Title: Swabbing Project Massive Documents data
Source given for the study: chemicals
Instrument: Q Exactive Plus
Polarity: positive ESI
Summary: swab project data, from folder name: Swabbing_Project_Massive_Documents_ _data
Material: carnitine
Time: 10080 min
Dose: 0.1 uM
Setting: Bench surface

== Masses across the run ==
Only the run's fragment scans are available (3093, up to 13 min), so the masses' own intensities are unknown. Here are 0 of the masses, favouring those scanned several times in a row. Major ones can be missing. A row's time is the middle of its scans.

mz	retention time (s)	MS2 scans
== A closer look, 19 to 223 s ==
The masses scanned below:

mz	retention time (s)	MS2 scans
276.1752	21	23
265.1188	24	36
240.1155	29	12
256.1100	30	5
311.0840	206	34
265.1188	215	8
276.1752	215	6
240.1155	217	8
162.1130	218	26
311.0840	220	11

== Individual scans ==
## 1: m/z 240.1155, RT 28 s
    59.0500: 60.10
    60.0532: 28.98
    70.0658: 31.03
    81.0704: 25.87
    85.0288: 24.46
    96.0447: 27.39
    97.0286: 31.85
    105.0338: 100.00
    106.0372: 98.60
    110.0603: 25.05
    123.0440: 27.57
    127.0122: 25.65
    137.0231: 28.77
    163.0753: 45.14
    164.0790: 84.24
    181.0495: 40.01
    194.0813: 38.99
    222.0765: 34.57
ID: Reads as metal adduct ion. This scan alone may not settle the call. Estimated probability 0.69.

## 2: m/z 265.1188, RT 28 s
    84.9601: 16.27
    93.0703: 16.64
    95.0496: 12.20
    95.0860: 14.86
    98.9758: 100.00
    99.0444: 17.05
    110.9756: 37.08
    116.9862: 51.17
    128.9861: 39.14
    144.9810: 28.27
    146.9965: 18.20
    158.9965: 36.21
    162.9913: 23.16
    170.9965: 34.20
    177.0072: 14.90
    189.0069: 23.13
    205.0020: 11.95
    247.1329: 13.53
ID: The ion is C13H17N2O4+. This scan alone may not settle the call. Much of the strong signal is not assigned to this ion.

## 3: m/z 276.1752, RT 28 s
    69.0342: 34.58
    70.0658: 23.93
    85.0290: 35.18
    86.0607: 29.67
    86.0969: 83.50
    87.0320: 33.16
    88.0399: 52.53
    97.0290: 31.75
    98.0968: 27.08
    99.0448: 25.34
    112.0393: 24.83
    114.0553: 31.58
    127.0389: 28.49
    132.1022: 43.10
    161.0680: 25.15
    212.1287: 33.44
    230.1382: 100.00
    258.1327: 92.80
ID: Reads as inorganic or metal-containing ion. This scan alone may not settle the call. Estimated probability 0.78.

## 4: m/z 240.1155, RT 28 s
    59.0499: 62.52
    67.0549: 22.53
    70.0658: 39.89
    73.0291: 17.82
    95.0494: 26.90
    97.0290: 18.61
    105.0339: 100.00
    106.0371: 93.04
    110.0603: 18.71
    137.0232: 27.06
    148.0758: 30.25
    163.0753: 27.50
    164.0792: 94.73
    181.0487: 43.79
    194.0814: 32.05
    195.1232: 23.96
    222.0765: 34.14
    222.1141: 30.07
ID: Reads as metal adduct ion. This scan alone may not settle the call. Estimated probability 0.69.

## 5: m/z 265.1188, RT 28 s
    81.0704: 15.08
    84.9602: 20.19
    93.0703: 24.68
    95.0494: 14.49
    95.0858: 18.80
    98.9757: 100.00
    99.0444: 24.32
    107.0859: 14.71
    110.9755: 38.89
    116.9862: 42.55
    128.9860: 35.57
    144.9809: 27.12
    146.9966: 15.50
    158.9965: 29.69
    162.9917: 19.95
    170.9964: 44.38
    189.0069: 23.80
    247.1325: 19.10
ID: The ion is C13H17N2O4+. This scan alone may not settle the call. Much of the strong signal is not assigned to this ion.

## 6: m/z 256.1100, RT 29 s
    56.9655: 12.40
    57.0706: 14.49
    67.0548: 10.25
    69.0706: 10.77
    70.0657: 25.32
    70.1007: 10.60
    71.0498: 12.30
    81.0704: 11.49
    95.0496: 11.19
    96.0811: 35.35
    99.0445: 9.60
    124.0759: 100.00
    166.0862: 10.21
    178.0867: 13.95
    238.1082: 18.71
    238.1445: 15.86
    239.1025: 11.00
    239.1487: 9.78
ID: Best ion formula, uncertain: C13H19ClNO2+. Estimated probability 0.56.
Assigned peaks: m/z 57.0706 C4H9+ | m/z 67.0548 C5H7+ | m/z 69.0706 C5H9+ | m/z 70.0657 C4H8N+ | m/z 71.0498 C4H7O+ | m/z 81.0704 C6H9+ | m/z 95.0496 C6H7O+ | m/z 96.0811 C6H10N+ | m/z 99.0445 C5H7O2+ | m/z 124.0759 C7H10NO+ | m/z 166.0862 C9H12NO2+ (C4H7Cl lost) | m/z 178.0867 C10H12NO2+ (C3H7Cl lost)

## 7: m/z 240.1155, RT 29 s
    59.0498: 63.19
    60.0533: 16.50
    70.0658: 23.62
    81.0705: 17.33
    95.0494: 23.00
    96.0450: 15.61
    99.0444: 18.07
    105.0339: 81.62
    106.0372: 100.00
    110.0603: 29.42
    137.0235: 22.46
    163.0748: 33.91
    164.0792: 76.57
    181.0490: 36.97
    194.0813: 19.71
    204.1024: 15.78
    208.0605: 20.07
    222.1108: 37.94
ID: Reads as metal adduct ion. This scan alone may not settle the call. Estimated probability 0.69.

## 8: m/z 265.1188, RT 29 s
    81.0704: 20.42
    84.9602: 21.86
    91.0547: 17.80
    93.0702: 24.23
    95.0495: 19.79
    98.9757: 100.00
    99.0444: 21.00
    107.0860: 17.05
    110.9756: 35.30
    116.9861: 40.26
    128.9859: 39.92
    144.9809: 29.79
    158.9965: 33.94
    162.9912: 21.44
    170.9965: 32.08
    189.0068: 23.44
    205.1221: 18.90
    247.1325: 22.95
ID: The ion is C13H17N2O4+. This scan alone may not settle the call.

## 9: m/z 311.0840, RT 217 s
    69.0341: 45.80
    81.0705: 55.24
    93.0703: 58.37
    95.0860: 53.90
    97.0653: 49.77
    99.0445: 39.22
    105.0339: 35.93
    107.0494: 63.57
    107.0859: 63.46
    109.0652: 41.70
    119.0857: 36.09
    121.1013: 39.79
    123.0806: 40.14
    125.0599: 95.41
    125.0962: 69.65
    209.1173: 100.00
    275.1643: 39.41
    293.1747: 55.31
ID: Tentatively Sulfadimethoxine, COc1cc(NS(=O)(=O)c2ccc(N)cc2)nc(OC)n1 or a related isomer (C12H14N4O4S, [M+H]+). This scan alone may not settle the call. Estimated probability 0.65.
Ranked candidates for C12H14N4O4S [M+H]+: Sulfadimethoxine, COc1cc(NS(=O)(=O)c2ccc(N)cc2)nc(OC)n1 27% | Sulfadoxine, COc1ncnc(NS(=O)(=O)c2ccc(N)cc2)c1OC 6% | sulphamoprine, COc1cc(OC)nc(NS(=O)(=O)c2ccc(N)cc2)n1 4% | none of these 63%
Assigned peaks: m/z 69.0341 C4H5O+ | m/z 81.0705 C6H9+ | m/z 93.0703 C7H9+ | m/z 95.0860 C7H11+ | m/z 97.0653 C6H9O+ | m/z 99.0445 C5H7O2+ | m/z 105.0339 C7H5O+ | m/z 107.0494 C7H7O+ | m/z 107.0859 C8H11+ | m/z 109.0652 C7H9O+ | m/z 119.0857 C9H11+ | m/z 125.0599 C7H9O2+ | m/z 125.0962 C8H13O+ | m/z 209.1173 C10H15N3O2+•

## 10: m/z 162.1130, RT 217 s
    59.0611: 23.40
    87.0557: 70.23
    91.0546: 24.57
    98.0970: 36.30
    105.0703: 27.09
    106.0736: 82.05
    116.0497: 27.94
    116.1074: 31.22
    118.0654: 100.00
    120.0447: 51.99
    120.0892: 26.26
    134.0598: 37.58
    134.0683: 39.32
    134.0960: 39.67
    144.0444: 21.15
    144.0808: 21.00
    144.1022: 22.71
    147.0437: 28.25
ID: The ion is C7H16NO3+. Much of the strong signal is not assigned to this ion.

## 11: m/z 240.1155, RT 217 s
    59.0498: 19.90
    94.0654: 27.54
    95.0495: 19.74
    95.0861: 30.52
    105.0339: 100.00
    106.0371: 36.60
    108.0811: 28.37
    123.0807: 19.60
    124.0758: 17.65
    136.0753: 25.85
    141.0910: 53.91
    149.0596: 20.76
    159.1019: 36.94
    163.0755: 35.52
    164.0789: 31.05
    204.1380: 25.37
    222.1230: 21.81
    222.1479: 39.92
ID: Neutral losses: HCl to 204.1380. Small ions: 108.0811 C7H10N+, 95.0861 C7H11+, 94.0654 C6H8N+, 59.0498 C3H7O+. Formula: undetermined. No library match.

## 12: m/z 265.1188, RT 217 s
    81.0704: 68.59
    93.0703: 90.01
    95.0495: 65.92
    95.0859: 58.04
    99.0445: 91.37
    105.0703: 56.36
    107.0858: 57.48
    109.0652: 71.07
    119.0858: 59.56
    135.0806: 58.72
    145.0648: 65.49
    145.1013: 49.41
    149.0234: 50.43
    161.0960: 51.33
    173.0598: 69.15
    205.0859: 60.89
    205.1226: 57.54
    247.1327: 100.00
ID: The ion is C13H17N2O4+. Estimated probability 0.98. Likely class: Carboxylic acids and derivatives. This scan alone may not settle the call.
Assigned peaks: m/z 81.0704 C6H9+ | m/z 93.0703 C7H9+ | m/z 95.0495 C6H7O+ | m/z 95.0859 C7H11+ | m/z 99.0445 C5H7O2+ | m/z 105.0703 C8H9+ | m/z 107.0858 C8H11+ | m/z 109.0652 C7H9O+ | m/z 119.0858 C9H11+ | m/z 135.0806 C9H11O+ | m/z 145.0648 C10H9O+ | m/z 145.1013 C11H13+ | m/z 149.0234 C8H5O3+ | m/z 161.0960 C11H13O+ | m/z 173.0598 C11H9O2+ (C2H8N2O2 lost) | m/z 205.0859 C12H13O3+ (CH4N2O lost)

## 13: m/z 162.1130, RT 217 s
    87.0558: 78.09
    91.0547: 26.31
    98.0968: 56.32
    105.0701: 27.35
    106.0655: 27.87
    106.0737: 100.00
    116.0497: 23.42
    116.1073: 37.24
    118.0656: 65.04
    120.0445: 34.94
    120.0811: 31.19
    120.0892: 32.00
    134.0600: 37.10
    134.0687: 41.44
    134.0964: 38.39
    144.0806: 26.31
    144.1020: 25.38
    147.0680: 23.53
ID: The ion is C7H16NO3+.

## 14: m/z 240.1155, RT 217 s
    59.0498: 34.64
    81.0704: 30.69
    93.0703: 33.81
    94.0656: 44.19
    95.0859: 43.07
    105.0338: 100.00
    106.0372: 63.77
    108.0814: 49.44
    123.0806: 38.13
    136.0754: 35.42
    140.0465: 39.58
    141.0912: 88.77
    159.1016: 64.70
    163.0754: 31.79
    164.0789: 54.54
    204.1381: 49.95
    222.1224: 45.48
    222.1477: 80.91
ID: Neutral losses: HCl to 204.1381. Small ions: 108.0814 C7H10N+, 95.0859 C7H11+, 94.0656 C6H8N+, 93.0703 C7H9+, 81.0704 C6H9+, 59.0498 C3H7O+. Formula: undetermined. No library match.

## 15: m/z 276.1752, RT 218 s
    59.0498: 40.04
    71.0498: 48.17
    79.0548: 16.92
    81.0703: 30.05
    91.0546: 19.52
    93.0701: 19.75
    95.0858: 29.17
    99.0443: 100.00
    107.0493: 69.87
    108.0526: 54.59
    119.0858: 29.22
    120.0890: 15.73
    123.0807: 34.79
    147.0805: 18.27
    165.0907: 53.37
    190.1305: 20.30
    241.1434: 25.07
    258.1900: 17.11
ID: Best ion formula, uncertain: C20H22N+. This spectrum alone may not be enough to confirm it. Much of the strong signal is not assigned to this ion.

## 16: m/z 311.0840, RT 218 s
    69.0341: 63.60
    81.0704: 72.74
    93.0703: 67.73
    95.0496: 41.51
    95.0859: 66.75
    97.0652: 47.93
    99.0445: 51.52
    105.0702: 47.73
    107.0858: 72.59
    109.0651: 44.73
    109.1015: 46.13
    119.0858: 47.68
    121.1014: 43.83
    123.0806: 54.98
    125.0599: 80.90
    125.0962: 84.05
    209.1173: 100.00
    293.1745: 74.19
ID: Likely Sulfadimethoxine, COc1cc(NS(=O)(=O)c2ccc(N)cc2)nc(OC)n1 or a close isomer (C12H14N4O4S, [M+H]+). This scan alone may not settle the call. Estimated probability 0.75.
Ranked candidates for C12H14N4O4S [M+H]+: Sulfadimethoxine, COc1cc(NS(=O)(=O)c2ccc(N)cc2)nc(OC)n1 31% | Sulfadoxine, COc1ncnc(NS(=O)(=O)c2ccc(N)cc2)c1OC 6% | sulphamoprine, COc1cc(OC)nc(NS(=O)(=O)c2ccc(N)cc2)n1 5% | none of these 58%
Assigned peaks: m/z 69.0341 C4H5O+ | m/z 81.0704 C6H9+ | m/z 93.0703 C7H9+ | m/z 95.0496 C6H7O+ | m/z 95.0859 C7H11+ | m/z 97.0652 C6H9O+ | m/z 99.0445 C5H7O2+ | m/z 105.0702 C8H9+ | m/z 107.0858 C8H11+ | m/z 109.0651 C7H9O+ | m/z 109.1015 C8H13+ | m/z 119.0858 C9H11+ | m/z 125.0599 C7H9O2+ | m/z 125.0962 C8H13O+ | m/z 209.1173 C10H15N3O2+•

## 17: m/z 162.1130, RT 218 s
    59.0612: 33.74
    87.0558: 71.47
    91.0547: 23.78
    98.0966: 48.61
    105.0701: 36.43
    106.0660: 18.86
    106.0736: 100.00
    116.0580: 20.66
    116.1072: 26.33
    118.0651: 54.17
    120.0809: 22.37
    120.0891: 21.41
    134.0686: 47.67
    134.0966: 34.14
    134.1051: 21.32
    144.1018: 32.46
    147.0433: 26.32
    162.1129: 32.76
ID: The ion is C7H16NO3+.

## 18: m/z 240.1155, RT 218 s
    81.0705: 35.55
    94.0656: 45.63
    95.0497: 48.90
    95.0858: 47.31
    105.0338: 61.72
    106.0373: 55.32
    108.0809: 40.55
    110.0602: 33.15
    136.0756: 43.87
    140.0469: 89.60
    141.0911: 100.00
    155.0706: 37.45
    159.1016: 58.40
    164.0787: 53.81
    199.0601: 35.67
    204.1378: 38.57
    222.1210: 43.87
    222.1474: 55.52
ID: Neutral losses: HCl to 204.1378. Small ions: 108.0809 C7H10N+, 95.0858 C7H11+, 95.0497 C6H7O+, 94.0656 C6H8N+, 81.0705 C6H9+. Formula: undetermined. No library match.

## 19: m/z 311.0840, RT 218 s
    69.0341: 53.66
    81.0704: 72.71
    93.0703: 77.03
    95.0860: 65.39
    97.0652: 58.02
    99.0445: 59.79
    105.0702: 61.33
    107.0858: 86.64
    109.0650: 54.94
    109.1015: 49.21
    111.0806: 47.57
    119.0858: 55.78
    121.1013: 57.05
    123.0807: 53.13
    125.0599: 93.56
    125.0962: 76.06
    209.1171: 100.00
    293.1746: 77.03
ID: Likely Sulfadimethoxine, COc1cc(NS(=O)(=O)c2ccc(N)cc2)nc(OC)n1 or a close isomer (C12H14N4O4S, [M+H]+). This scan alone may not settle the call. Estimated probability 0.75.
Ranked candidates for C12H14N4O4S [M+H]+: Sulfadimethoxine, COc1cc(NS(=O)(=O)c2ccc(N)cc2)nc(OC)n1 31% | Sulfadoxine, COc1ncnc(NS(=O)(=O)c2ccc(N)cc2)c1OC 6% | sulphamoprine, COc1cc(OC)nc(NS(=O)(=O)c2ccc(N)cc2)n1 5% | none of these 58%
Assigned peaks: m/z 69.0341 C4H5O+ | m/z 81.0704 C6H9+ | m/z 93.0703 C7H9+ | m/z 95.0860 C7H11+ | m/z 97.0652 C6H9O+ | m/z 99.0445 C5H7O2+ | m/z 105.0702 C8H9+ | m/z 107.0858 C8H11+ | m/z 109.0650 C7H9O+ | m/z 109.1015 C8H13+ | m/z 111.0806 C7H11O+ | m/z 119.0858 C9H11+ | m/z 125.0599 C7H9O2+ | m/z 125.0962 C8H13O+ | m/z 209.1171 C10H15N3O2+•

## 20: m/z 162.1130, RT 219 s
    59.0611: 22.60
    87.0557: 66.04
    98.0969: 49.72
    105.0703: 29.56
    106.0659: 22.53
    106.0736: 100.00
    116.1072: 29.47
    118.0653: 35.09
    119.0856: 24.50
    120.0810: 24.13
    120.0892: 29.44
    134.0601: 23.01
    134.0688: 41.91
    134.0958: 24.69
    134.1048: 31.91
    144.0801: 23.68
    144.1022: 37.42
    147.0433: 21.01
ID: The ion is C7H16NO3+.

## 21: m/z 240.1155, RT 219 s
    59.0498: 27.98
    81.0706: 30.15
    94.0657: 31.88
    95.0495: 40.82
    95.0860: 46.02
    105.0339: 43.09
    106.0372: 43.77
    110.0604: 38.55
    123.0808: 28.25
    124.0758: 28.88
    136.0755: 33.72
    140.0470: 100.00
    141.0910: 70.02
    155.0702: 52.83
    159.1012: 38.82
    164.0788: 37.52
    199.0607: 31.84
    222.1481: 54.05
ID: Small ions: 95.0860 C7H11+, 94.0657 C6H8N+, 81.0706 C6H9+, 59.0498 C3H7O+. Formula: undetermined. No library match.

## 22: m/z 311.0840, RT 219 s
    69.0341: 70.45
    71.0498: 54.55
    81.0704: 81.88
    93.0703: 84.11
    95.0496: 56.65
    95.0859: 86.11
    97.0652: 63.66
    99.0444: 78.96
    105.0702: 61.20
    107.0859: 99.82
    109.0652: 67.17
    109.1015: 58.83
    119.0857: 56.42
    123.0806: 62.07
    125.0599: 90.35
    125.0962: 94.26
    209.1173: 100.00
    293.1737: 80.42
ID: Likely Sulfadimethoxine, COc1cc(NS(=O)(=O)c2ccc(N)cc2)nc(OC)n1 or a close isomer (C12H14N4O4S, [M+H]+). This scan alone may not settle the call. Estimated probability 0.77.
Ranked candidates for C12H14N4O4S [M+H]+: Sulfadimethoxine, COc1cc(NS(=O)(=O)c2ccc(N)cc2)nc(OC)n1 35% | Sulfadoxine, COc1ncnc(NS(=O)(=O)c2ccc(N)cc2)c1OC 7% | sulphamoprine, COc1cc(OC)nc(NS(=O)(=O)c2ccc(N)cc2)n1 5% | none of these 53%
Assigned peaks: m/z 69.0341 C4H5O+ | m/z 71.0498 C4H7O+ | m/z 81.0704 C6H9+ | m/z 93.0703 C7H9+ | m/z 95.0496 C6H7O+ | m/z 95.0859 C7H11+ | m/z 97.0652 C6H9O+ | m/z 99.0444 C5H7O2+ | m/z 105.0702 C8H9+ | m/z 107.0859 C8H11+ | m/z 109.0652 C7H9O+ | m/z 109.1015 C8H13+ | m/z 119.0857 C9H11+ | m/z 125.0599 C7H9O2+ | m/z 125.0962 C8H13O+ | m/z 209.1173 C10H15N3O2+•

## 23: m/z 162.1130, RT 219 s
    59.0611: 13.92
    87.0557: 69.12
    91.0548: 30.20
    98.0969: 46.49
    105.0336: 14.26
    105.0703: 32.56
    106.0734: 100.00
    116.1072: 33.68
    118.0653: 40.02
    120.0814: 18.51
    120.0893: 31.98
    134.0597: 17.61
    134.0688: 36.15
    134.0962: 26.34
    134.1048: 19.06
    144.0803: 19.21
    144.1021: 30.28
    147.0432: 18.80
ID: The ion is C7H16NO3+.

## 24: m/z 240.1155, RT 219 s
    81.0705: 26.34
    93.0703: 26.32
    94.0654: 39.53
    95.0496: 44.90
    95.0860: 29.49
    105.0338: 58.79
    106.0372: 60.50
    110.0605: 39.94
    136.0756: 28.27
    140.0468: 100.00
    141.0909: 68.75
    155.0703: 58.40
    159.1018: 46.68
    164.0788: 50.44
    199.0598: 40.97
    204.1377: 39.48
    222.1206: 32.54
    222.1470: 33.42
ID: Neutral losses: HCl to 204.1377. Small ions: 95.0860 C7H11+, 94.0654 C6H8N+, 93.0703 C7H9+, 81.0705 C6H9+. Formula: undetermined. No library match.

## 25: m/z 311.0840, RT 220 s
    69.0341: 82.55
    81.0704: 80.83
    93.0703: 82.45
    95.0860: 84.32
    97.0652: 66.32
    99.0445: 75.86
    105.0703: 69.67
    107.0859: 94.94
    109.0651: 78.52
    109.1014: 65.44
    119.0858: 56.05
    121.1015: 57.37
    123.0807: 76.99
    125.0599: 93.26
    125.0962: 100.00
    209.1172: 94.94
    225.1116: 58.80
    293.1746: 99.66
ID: Likely Sulfadimethoxine, COc1cc(NS(=O)(=O)c2ccc(N)cc2)nc(OC)n1 or a close isomer (C12H14N4O4S, [M+H]+). This scan alone may not settle the call. Estimated probability 0.78.
Ranked candidates for C12H14N4O4S [M+H]+: Sulfadimethoxine, COc1cc(NS(=O)(=O)c2ccc(N)cc2)nc(OC)n1 35% | Sulfadoxine, COc1ncnc(NS(=O)(=O)c2ccc(N)cc2)c1OC 7% | sulphamoprine, COc1cc(OC)nc(NS(=O)(=O)c2ccc(N)cc2)n1 5% | none of these 53%
Assigned peaks: m/z 69.0341 C4H5O+ | m/z 81.0704 C6H9+ | m/z 93.0703 C7H9+ | m/z 95.0860 C7H11+ | m/z 97.0652 C6H9O+ | m/z 99.0445 C5H7O2+ | m/z 105.0703 C8H9+ | m/z 107.0859 C8H11+ | m/z 109.0651 C7H9O+ | m/z 109.1014 C8H13+ | m/z 119.0858 C9H11+ | m/z 125.0599 C7H9O2+ | m/z 125.0962 C8H13O+ | m/z 209.1172 C10H15N3O2+• | m/z 225.1116 C10H15N3O3+•

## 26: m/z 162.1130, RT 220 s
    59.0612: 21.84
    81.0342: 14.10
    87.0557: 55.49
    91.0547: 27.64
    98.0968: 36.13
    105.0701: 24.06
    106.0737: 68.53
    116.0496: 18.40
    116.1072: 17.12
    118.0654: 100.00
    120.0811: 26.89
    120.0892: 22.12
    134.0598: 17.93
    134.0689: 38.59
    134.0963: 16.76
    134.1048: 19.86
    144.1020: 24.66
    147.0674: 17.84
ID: The ion is C7H16NO3+. This scan alone may not settle the call.

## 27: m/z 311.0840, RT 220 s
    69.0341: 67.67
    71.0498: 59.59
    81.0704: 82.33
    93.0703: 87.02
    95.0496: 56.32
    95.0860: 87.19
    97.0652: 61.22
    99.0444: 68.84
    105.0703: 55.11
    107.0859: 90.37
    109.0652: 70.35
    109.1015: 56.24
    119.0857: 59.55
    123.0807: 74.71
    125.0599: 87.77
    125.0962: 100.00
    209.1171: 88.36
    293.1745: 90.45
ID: Likely Sulfadimethoxine, COc1cc(NS(=O)(=O)c2ccc(N)cc2)nc(OC)n1 or a close isomer (C12H14N4O4S, [M+H]+). This scan alone may not settle the call. Estimated probability 0.79.
Ranked candidates for C12H14N4O4S [M+H]+: Sulfadimethoxine, COc1cc(NS(=O)(=O)c2ccc(N)cc2)nc(OC)n1 35% | Sulfadoxine, COc1ncnc(NS(=O)(=O)c2ccc(N)cc2)c1OC 7% | sulphamoprine, COc1cc(OC)nc(NS(=O)(=O)c2ccc(N)cc2)n1 5% | none of these 53%
Assigned peaks: m/z 69.0341 C4H5O+ | m/z 71.0498 C4H7O+ | m/z 81.0704 C6H9+ | m/z 93.0703 C7H9+ | m/z 95.0496 C6H7O+ | m/z 95.0860 C7H11+ | m/z 97.0652 C6H9O+ | m/z 99.0444 C5H7O2+ | m/z 105.0703 C8H9+ | m/z 107.0859 C8H11+ | m/z 109.0652 C7H9O+ | m/z 109.1015 C8H13+ | m/z 119.0857 C9H11+ | m/z 125.0599 C7H9O2+ | m/z 125.0962 C8H13O+ | m/z 209.1171 C10H15N3O2+•

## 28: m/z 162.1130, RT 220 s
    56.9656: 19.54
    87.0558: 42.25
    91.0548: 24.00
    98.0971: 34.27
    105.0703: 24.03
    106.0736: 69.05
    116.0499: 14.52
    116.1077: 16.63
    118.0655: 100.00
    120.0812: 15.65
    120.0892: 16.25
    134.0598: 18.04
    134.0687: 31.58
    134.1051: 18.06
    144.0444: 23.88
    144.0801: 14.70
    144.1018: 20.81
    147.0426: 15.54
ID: The ion is C7H16NO3+.

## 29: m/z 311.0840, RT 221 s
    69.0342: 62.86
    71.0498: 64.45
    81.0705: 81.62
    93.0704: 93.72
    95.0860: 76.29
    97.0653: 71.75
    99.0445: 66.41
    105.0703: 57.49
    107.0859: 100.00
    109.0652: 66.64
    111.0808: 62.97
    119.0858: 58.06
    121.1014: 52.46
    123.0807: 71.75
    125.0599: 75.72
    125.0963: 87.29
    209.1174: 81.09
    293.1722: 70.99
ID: Likely Sulfadimethoxine, COc1cc(NS(=O)(=O)c2ccc(N)cc2)nc(OC)n1 or a close isomer (C12H14N4O4S, [M+H]+). This scan alone may not settle the call. Estimated probability 0.77.
Ranked candidates for C12H14N4O4S [M+H]+: Sulfadimethoxine, COc1cc(NS(=O)(=O)c2ccc(N)cc2)nc(OC)n1 35% | Sulfadoxine, COc1ncnc(NS(=O)(=O)c2ccc(N)cc2)c1OC 7% | sulphamoprine, COc1cc(OC)nc(NS(=O)(=O)c2ccc(N)cc2)n1 5% | none of these 53%
Assigned peaks: m/z 69.0342 C4H5O+ | m/z 71.0498 C4H7O+ | m/z 81.0705 C6H9+ | m/z 93.0704 C7H9+ | m/z 95.0860 C7H11+ | m/z 97.0653 C6H9O+ | m/z 99.0445 C5H7O2+ | m/z 105.0703 C8H9+ | m/z 107.0859 C8H11+ | m/z 109.0652 C7H9O+ | m/z 111.0808 C7H11O+ | m/z 119.0858 C9H11+ | m/z 125.0599 C7H9O2+ | m/z 125.0963 C8H13O+ | m/z 209.1174 C10H15N3O2+•

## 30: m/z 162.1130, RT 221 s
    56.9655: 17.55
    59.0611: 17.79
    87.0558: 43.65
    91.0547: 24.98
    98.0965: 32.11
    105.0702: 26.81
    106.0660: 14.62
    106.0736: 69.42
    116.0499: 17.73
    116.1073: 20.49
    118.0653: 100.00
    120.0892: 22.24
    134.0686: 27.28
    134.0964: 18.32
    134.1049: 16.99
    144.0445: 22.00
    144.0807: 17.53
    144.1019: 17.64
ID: The ion is C7H16NO3+.

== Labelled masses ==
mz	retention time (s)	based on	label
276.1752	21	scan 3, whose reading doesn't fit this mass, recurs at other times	unknown (perhaps background, or a peak's tail)
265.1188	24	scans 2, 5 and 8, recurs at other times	probably C13H17N2O4+ (the spectrum may be mixed) (perhaps background, or a peak's tail)
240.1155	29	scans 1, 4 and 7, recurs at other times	probably a metal adduct ion (perhaps background, or a peak's tail)
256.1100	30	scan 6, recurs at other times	tentatively C13H19ClNO2+ (perhaps background, or a peak's tail)
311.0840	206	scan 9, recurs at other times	tentatively Sulfadimethoxine or an isomer, C12H14N4O4S [M+H]+, often an added standard (perhaps background, or a peak's tail)
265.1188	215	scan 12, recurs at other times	probably C13H17N2O4+ (perhaps background, or a peak's tail)
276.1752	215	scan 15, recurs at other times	tentatively C20H22N+ (the spectrum may be mixed) (perhaps background, or a peak's tail)
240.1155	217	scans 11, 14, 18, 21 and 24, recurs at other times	unknown (perhaps background, or a peak's tail)
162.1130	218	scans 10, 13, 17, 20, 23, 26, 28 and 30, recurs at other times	probably C7H16NO3+ (the spectrum may be mixed) (perhaps background, or a peak's tail)
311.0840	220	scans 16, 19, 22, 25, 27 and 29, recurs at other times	likely Sulfadimethoxine or an isomer, C12H14N4O4S [M+H]+, often an added standard (perhaps background, or a peak's tail)